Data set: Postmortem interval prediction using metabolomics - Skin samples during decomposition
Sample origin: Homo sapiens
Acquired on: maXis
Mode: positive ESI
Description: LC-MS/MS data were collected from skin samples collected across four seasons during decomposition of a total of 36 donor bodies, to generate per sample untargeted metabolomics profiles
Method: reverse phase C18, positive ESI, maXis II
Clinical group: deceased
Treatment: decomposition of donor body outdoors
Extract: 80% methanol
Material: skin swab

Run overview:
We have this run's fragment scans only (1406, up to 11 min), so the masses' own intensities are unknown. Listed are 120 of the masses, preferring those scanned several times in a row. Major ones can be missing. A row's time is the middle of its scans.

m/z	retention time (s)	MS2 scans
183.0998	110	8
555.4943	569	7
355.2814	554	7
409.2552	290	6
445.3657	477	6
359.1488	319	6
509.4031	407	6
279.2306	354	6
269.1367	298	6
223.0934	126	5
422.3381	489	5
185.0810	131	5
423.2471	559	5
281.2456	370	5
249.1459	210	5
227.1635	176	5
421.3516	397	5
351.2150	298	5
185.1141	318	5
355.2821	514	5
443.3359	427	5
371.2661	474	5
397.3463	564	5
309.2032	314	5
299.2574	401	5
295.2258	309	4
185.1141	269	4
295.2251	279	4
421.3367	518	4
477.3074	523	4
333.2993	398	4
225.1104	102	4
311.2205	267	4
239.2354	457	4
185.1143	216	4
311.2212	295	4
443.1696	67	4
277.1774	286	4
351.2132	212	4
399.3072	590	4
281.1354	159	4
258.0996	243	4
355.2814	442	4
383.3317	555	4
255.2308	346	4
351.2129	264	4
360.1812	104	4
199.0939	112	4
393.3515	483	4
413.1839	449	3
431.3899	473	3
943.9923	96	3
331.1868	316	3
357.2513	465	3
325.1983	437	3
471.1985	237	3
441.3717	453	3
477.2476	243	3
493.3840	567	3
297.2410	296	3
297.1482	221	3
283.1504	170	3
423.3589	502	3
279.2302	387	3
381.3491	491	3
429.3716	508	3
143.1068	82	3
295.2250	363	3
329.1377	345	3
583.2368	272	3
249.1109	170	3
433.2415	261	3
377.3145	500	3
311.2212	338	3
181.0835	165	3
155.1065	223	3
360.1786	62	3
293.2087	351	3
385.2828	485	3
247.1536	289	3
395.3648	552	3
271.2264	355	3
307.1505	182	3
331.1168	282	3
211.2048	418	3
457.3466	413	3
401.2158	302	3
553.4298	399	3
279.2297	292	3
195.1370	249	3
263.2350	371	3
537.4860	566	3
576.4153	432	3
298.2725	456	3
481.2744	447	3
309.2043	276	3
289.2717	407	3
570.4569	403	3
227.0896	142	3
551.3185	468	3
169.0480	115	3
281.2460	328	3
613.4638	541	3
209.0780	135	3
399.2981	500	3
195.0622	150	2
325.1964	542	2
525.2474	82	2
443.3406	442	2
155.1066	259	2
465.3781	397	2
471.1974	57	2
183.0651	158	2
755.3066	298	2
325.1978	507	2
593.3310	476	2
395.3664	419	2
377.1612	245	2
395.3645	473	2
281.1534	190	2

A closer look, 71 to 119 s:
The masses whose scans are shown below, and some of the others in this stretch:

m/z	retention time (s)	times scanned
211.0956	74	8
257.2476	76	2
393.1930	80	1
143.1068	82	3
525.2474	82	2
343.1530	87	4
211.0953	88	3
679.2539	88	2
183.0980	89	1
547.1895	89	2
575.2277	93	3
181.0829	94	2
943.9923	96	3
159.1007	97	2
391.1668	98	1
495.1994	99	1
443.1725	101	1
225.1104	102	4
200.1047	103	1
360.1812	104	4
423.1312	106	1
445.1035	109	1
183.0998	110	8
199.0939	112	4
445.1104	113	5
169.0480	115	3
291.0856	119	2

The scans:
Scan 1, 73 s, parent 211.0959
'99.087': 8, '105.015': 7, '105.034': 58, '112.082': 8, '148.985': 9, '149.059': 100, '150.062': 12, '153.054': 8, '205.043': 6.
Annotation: Likely 2-(2-Hydroxyethoxy)ethyl benzoate, O=C(OCCOCCO)c1ccccc1 (C11H14O4, [M+H]+). Estimated probability 0.74. Class: Benzene and substituted derivatives.
Chance of each structure for C11H14O4 [M+H]+: 2-(2-Hydroxyethoxy)ethyl benzoate, O=C(OCCOCCO)c1ccccc1 (0.74); not listed (0.26)
Annotated peaks: 153.054 = C8H9O3+ loss of C3H6O; 149.059 = C9H9O2+ (piece *CCOC(=O)c1ccccc1); 105.034 = C7H5O+ benzoyl

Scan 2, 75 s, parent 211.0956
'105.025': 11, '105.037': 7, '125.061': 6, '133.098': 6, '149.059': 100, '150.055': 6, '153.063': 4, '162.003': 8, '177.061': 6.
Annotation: Likely 2-(2-Hydroxyethoxy)ethyl benzoate, O=C(OCCOCCO)c1ccccc1 (C11H14O4, [M+H]+). Estimated probability 0.77. Class: Benzene and substituted derivatives. A better scan would help confirm this.
Chance of each structure for C11H14O4 [M+H]+: 2-(2-Hydroxyethoxy)ethyl benzoate, O=C(OCCOCCO)c1ccccc1 (0.77); not listed (0.23)
Annotated peaks: 149.059 = C9H9O2+ (piece *CCOC(=O)c1ccccc1); 125.061 = C7H9O2+ loss of C4H6O2

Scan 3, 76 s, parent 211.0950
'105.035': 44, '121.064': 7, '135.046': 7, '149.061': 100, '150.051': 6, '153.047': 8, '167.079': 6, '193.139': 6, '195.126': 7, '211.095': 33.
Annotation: Likely 2-(2-Hydroxyethoxy)ethyl benzoate, O=C(OCCOCCO)c1ccccc1 (C11H14O4, [M+H]+). Estimated probability 0.80. Class: Benzene and substituted derivatives.
Chance of each structure for C11H14O4 [M+H]+: 2-(2-Hydroxyethoxy)ethyl benzoate, O=C(OCCOCCO)c1ccccc1 (0.80); not listed (0.20)
Annotated peaks: 211.095 = C11H15O4+ precursor; 149.061 = C9H9O2+ (piece *CCOC(=O)c1ccccc1); 121.064 = C8H9O+ loss of C3H6O3; 105.035 = C7H5O+ benzoyl

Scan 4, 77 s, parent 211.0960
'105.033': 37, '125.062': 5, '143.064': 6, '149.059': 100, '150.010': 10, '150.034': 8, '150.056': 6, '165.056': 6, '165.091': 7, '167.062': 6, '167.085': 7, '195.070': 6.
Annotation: C11H15O4+; most likely C11H14O4 as [M+H]+. No structure assigned. Estimated probability 0.76.
Chance of each structure for C11H14O4 [M+H]+: 2-(2-Hydroxyethoxy)ethyl benzoate, O=C(OCCOCCO)c1ccccc1 (0.14); not listed (0.86)
Annotated peaks: 165.091 = C10H13O2+ loss of CH2O2; 165.056 = C9H9O3+ loss of C2H6O; 149.059 = C9H9O2+ loss of C2H6O2; 105.033 = C7H5O+

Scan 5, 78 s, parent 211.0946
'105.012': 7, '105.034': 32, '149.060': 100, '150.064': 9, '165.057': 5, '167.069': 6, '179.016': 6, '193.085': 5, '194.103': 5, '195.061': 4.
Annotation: Likely 2-(2-Hydroxyethoxy)ethyl benzoate, O=C(OCCOCCO)c1ccccc1 (C11H14O4, [M+H]+). Estimated probability 0.74. Class: Benzene and substituted derivatives.
Chance of each structure for C11H14O4 [M+H]+: 2-(2-Hydroxyethoxy)ethyl benzoate, O=C(OCCOCCO)c1ccccc1 (0.74); not listed (0.26)
Annotated peaks: 193.085 = C11H13O3+ loss of H2O; 167.069 = C9H11O3+ loss of C2H4O; 149.060 = C9H9O2+ (piece *CCOC(=O)c1ccccc1); 105.034 = C7H5O+ benzoyl

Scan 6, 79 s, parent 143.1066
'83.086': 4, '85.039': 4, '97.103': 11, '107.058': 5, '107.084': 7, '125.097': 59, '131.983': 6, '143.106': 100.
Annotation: C8H15O2+; most likely C8H14O2 as [M+H]+. No structure assigned. A better scan would help confirm this. Estimated probability 0.90.
Chance of each structure for C8H14O2 [M+H]+: CCCC1CCCC(=O)O1 (0.20); 2-hydroxy-2,5,5-trimethylcyclopentan-1-one, CC1(C)CCC(C)(O)C1=O (0.04); gamma-Octanolactone, CCCCC1CCC(=O)O1 (0.03); 3,6-Octanedione, CCC(=O)CCC(=O)CC (0.03); not listed (0.70)
Annotated peaks: 143.106 = C8H15O2+ precursor; 125.097 = C8H13O+ loss of H2O; 83.086 = C6H11+ loss of C2H4O2

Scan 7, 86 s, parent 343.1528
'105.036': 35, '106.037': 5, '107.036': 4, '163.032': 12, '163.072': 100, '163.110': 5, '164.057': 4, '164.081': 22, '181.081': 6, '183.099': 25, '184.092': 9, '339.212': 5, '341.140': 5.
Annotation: Ion formula C20H23O5+; adduct and structure open. A better scan would help confirm this. Some main peaks are unassigned, so the spectrum may be mixed.

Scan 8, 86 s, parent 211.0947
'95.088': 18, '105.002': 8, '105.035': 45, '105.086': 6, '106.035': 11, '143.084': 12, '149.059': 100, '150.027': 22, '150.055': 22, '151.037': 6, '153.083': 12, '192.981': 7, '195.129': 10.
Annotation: Likely 2-(2-Hydroxyethoxy)ethyl benzoate, O=C(OCCOCCO)c1ccccc1 (C11H14O4, [M+H]+). Estimated probability 0.71. Class: Benzene and substituted derivatives. A better scan would help confirm this.
Chance of each structure for C11H14O4 [M+H]+: 2-(2-Hydroxyethoxy)ethyl benzoate, O=C(OCCOCCO)c1ccccc1 (0.71); not listed (0.29)
Annotated peaks: 149.059 = C9H9O2+ (piece *CCOC(=O)c1ccccc1); 105.035 = C7H5O+ benzoyl

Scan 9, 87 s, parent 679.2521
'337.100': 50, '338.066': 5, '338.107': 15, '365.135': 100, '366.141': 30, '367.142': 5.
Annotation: Candidate ion formulas, none certain: C33H43O15+ 0.09.

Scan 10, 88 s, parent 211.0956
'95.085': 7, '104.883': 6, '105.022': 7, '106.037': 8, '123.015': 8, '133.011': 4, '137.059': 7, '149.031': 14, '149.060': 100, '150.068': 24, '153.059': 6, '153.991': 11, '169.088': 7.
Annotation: Tentative composition C11H15O4+. Estimated probability 0.70.
Annotated peaks: 149.060 = C9H9O2+ loss of C2H6O2; 137.059 = C8H9O2+ loss of C3H6O2; 95.085 = C7H11+

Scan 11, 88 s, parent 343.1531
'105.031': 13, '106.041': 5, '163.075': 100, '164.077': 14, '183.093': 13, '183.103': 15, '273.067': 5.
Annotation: Likely Di(propylene glycol) dibenzoate, CC(COCC(C)OC(=O)c1ccccc1)OC(=O)c1ccccc1 (C20H22O5, [M+H]+). Estimated probability 0.83.
Chance of each structure for C20H22O5 [M+H]+: Di(propylene glycol) dibenzoate, CC(COCC(C)OC(=O)c1ccccc1)OC(=O)c1ccccc1 (0.83); not listed (0.17)
Annotated peaks: 183.103 = C10H15O3+; 163.075 = C10H11O2+ (piece *CC(C)OC(=O)c1ccccc1)

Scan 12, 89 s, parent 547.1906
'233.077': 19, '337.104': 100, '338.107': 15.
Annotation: Candidate ion formulas, none certain: C26H31N2O11+ 0.14.

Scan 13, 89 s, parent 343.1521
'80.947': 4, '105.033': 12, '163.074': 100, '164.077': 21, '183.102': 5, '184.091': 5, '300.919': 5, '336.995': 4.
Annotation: Likely Di(propylene glycol) dibenzoate, CC(COCC(C)OC(=O)c1ccccc1)OC(=O)c1ccccc1 (C20H22O5, [M+H]+). A better scan would help confirm this. Estimated probability 0.77.
Chance of each structure for C20H22O5 [M+H]+: Di(propylene glycol) dibenzoate, CC(COCC(C)OC(=O)c1ccccc1)OC(=O)c1ccccc1 (0.77); not listed (0.23)
Annotated peaks: 183.102 = C10H15O3+; 163.074 = C10H11O2+ (piece *CC(C)OC(=O)c1ccccc1); 105.033 = C7H5O+ benzoyl

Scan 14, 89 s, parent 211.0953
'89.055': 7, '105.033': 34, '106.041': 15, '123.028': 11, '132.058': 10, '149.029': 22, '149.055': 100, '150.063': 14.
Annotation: Ion formula C11H15O4+; adduct and structure open. A better scan would help confirm this. Some main peaks are unassigned, so the spectrum may be mixed.

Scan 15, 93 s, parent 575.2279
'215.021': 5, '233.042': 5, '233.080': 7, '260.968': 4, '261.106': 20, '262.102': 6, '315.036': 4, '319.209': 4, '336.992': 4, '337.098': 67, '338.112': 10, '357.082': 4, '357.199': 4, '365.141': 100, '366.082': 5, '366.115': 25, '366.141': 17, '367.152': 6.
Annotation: C31H36NaO9+; most likely C31H36O9 as [M+Na]+. No structure assigned. Estimated probability 0.75.
Annotated peaks: 365.141 = C22H21O5+; 215.021 = C8H7O7+

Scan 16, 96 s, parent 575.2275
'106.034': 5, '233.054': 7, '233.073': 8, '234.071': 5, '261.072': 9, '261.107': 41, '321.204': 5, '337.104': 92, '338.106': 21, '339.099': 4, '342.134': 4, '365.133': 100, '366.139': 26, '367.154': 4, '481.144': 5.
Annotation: C31H36NaO9+; most likely C31H36O9 as [M+Na]+. No structure assigned. Estimated probability 0.77.
Annotated peaks: 481.144 = C24H26NaO9+ loss of C7H10; 365.133 = C20H22NaO5+; 339.099 = C21H16NaO3+; 261.107 = C13H18NaO4+

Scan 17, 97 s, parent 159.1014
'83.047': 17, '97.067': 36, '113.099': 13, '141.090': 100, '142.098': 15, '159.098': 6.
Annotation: C8H15O3+; most likely C8H14O3 as [M+H]+. No structure assigned. Estimated probability 0.88.
Chance of each structure for C8H14O3 [M+H]+: 3,4,6,7,8,8a-hexahydro-2H-cyclopenta[b][1,4]dioxepin-5a-ol, OC12CCCC1OCCCO2 (0.18); 2-hydroxyoctanedial, O=CCCCCCC(O)C=O (0.13); 2-hydroxypropyl pent-3-enoate, CC=CCC(=O)OCC(C)O (0.07); 3-Oxooctanoic acid, CCCCCC(=O)CC(=O)O (0.06); not listed (0.56)
Annotated peaks: 141.090 = C8H13O2+ loss of H2O

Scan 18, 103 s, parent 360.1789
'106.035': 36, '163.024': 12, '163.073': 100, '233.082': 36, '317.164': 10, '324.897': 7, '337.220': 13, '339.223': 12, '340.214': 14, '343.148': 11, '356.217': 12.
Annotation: Ion formula C20H26NO5+; adduct and structure open. A better scan would help confirm this. Some main peaks are unassigned, so the spectrum may be mixed.

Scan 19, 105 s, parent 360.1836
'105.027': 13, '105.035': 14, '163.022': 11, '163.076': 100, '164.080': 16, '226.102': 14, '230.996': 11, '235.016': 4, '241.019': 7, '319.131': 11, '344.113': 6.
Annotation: Tentatively Di(propylene glycol) dibenzoate, CC(COCC(C)OC(=O)c1ccccc1)OC(=O)c1ccccc1 or a related isomer (C20H22O5, [M+NH4]+). A better scan would help confirm this. Estimated probability 0.56.
Chance of each structure for C20H22O5 [M+NH4]+: Di(propylene glycol) dibenzoate, CC(COCC(C)OC(=O)c1ccccc1)OC(=O)c1ccccc1 (0.23); 2-(2-benzoyloxypropoxy)propyl benzoate, CC(COC(=O)c1ccccc1)OCC(C)OC(=O)c1ccccc1 (0.08); 2-(1-benzoyloxypropan-2-yloxy)propyl benzoate, CC(COC(=O)c1ccccc1)OC(C)COC(=O)c1ccccc1 (0.07); 3-(3-benzoyloxypropoxy)propyl benzoate, O=C(OCCCOCCCOC(=O)c1ccccc1)c1ccccc1 (0.06); not listed (0.56)
Annotated peaks: 163.076 = C10H11O2+; 105.035 = C7H5O+

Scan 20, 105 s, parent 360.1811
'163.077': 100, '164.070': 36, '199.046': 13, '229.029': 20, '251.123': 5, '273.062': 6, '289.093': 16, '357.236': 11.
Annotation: Tentative composition C20H26NO5+. A better scan would help confirm this. Estimated probability 0.82.
Annotated peaks: 164.070 = C9H10NO2+; 163.077 = C10H11O2+

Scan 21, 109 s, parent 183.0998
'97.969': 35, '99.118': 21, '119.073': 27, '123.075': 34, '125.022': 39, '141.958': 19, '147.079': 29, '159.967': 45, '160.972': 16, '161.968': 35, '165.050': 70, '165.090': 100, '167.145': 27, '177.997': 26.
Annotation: Mass differences fit H2O to 165.090, 2 H2O to 147.079. Small ions: 99.118 C7H15+.

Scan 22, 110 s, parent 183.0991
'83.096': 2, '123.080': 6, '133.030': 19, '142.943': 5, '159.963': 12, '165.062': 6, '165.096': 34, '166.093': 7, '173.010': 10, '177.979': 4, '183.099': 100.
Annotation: Tentative composition C10H15O3+. A better scan would help confirm this.

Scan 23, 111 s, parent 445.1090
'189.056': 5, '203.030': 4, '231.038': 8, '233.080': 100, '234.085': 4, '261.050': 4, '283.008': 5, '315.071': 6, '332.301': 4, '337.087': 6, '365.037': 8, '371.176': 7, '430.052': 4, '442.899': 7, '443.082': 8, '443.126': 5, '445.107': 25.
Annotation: Tentatively Oc1ccc(C2Oc3cc(OC4OCC(O)C(O)C4O)cc(O)c3CC2O)cc1O or a related isomer (C20H22O10, [M+Na]+). Another ion of the same compound would help confirm this. Estimated probability 0.54.
Annotated peaks: 445.107 = C20H22NaO10+ precursor; 337.087 = C14H18NaO8+; 261.050 = C15H10NaO3+; 203.030 = C9H8NaO4+; 189.056 = C11H9O3+

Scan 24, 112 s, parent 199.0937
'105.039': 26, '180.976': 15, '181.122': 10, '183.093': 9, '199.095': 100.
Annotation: Tentative composition C10H15O4+. A better scan would help confirm this.

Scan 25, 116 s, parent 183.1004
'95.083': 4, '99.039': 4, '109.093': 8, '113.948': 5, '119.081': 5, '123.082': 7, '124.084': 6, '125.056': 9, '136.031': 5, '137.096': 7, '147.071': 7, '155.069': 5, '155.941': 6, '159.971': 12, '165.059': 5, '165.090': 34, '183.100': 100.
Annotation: Tentative composition C10H15O3+.

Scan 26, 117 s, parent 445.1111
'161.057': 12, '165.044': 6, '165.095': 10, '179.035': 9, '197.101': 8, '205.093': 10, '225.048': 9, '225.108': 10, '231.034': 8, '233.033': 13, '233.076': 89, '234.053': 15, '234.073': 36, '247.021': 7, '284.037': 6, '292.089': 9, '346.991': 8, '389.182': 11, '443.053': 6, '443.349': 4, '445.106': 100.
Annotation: Tentative composition C20H22NaO10+. Another ion of the same compound would help confirm this. Estimated probability 0.79.
Annotated peaks: 445.106 = C20H22NaO10+ precursor; 247.021 = C10H8NaO6+; 233.076 = C11H14NaO4+; 179.035 = C9H7O4+; 161.057 = C8H10NaO2+

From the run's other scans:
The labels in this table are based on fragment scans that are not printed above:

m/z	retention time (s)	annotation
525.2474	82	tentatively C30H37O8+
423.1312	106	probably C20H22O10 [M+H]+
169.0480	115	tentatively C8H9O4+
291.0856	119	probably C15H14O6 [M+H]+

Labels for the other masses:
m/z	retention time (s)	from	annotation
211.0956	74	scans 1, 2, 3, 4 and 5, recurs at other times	likely 2-(2-Hydroxyethoxy)ethyl benzoate, C11H14O4 [M+H]+, usually a lab contaminant (perhaps background, or a peak's tail)
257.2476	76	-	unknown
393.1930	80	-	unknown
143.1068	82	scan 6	probably C8H14O2 [M+H]+
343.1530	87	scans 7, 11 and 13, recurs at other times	likely Di(propylene glycol) dibenzoate, C20H22O5 [M+H]+, usually a lab contaminant (perhaps background, or a peak's tail)
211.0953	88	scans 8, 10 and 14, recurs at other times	likely 2-(2-Hydroxyethoxy)ethyl benzoate, C11H14O4 [M+H]+, usually a lab contaminant (perhaps background, or a peak's tail)
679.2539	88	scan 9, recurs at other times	unknown (perhaps background, or a peak's tail)
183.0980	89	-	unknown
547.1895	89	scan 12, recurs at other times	unknown (perhaps background, or a peak's tail)
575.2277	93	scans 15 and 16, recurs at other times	probably C31H36O9 [M+Na]+ (perhaps background, or a peak's tail)
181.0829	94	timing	probably [M+Na]+ of the molecule that gives 159.1007 (C8H14O3)
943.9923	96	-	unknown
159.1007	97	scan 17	probably C8H14O3 [M+H]+
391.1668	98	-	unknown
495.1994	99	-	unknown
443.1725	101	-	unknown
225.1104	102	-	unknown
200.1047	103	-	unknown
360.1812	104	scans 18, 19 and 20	tentatively Di(propylene glycol) dibenzoate or an isomer, C20H22O5 [M+NH4]+, usually a lab contaminant
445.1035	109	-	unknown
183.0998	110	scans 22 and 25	tentatively C10H15O3+
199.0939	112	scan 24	tentatively C10H15O4+
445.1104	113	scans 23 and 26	tentatively Oc1ccc(C2Oc3cc(OC4OCC(O)C(O)C4O)cc(O)c3CC2O)cc1O or an isomer, C20H22O10 [M+Na]+

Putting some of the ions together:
- At 97 s, 2 masses probably come from one molecule, C8H14O3: 159.1007 [M+H]+ and 181.0829 [M+Na]+.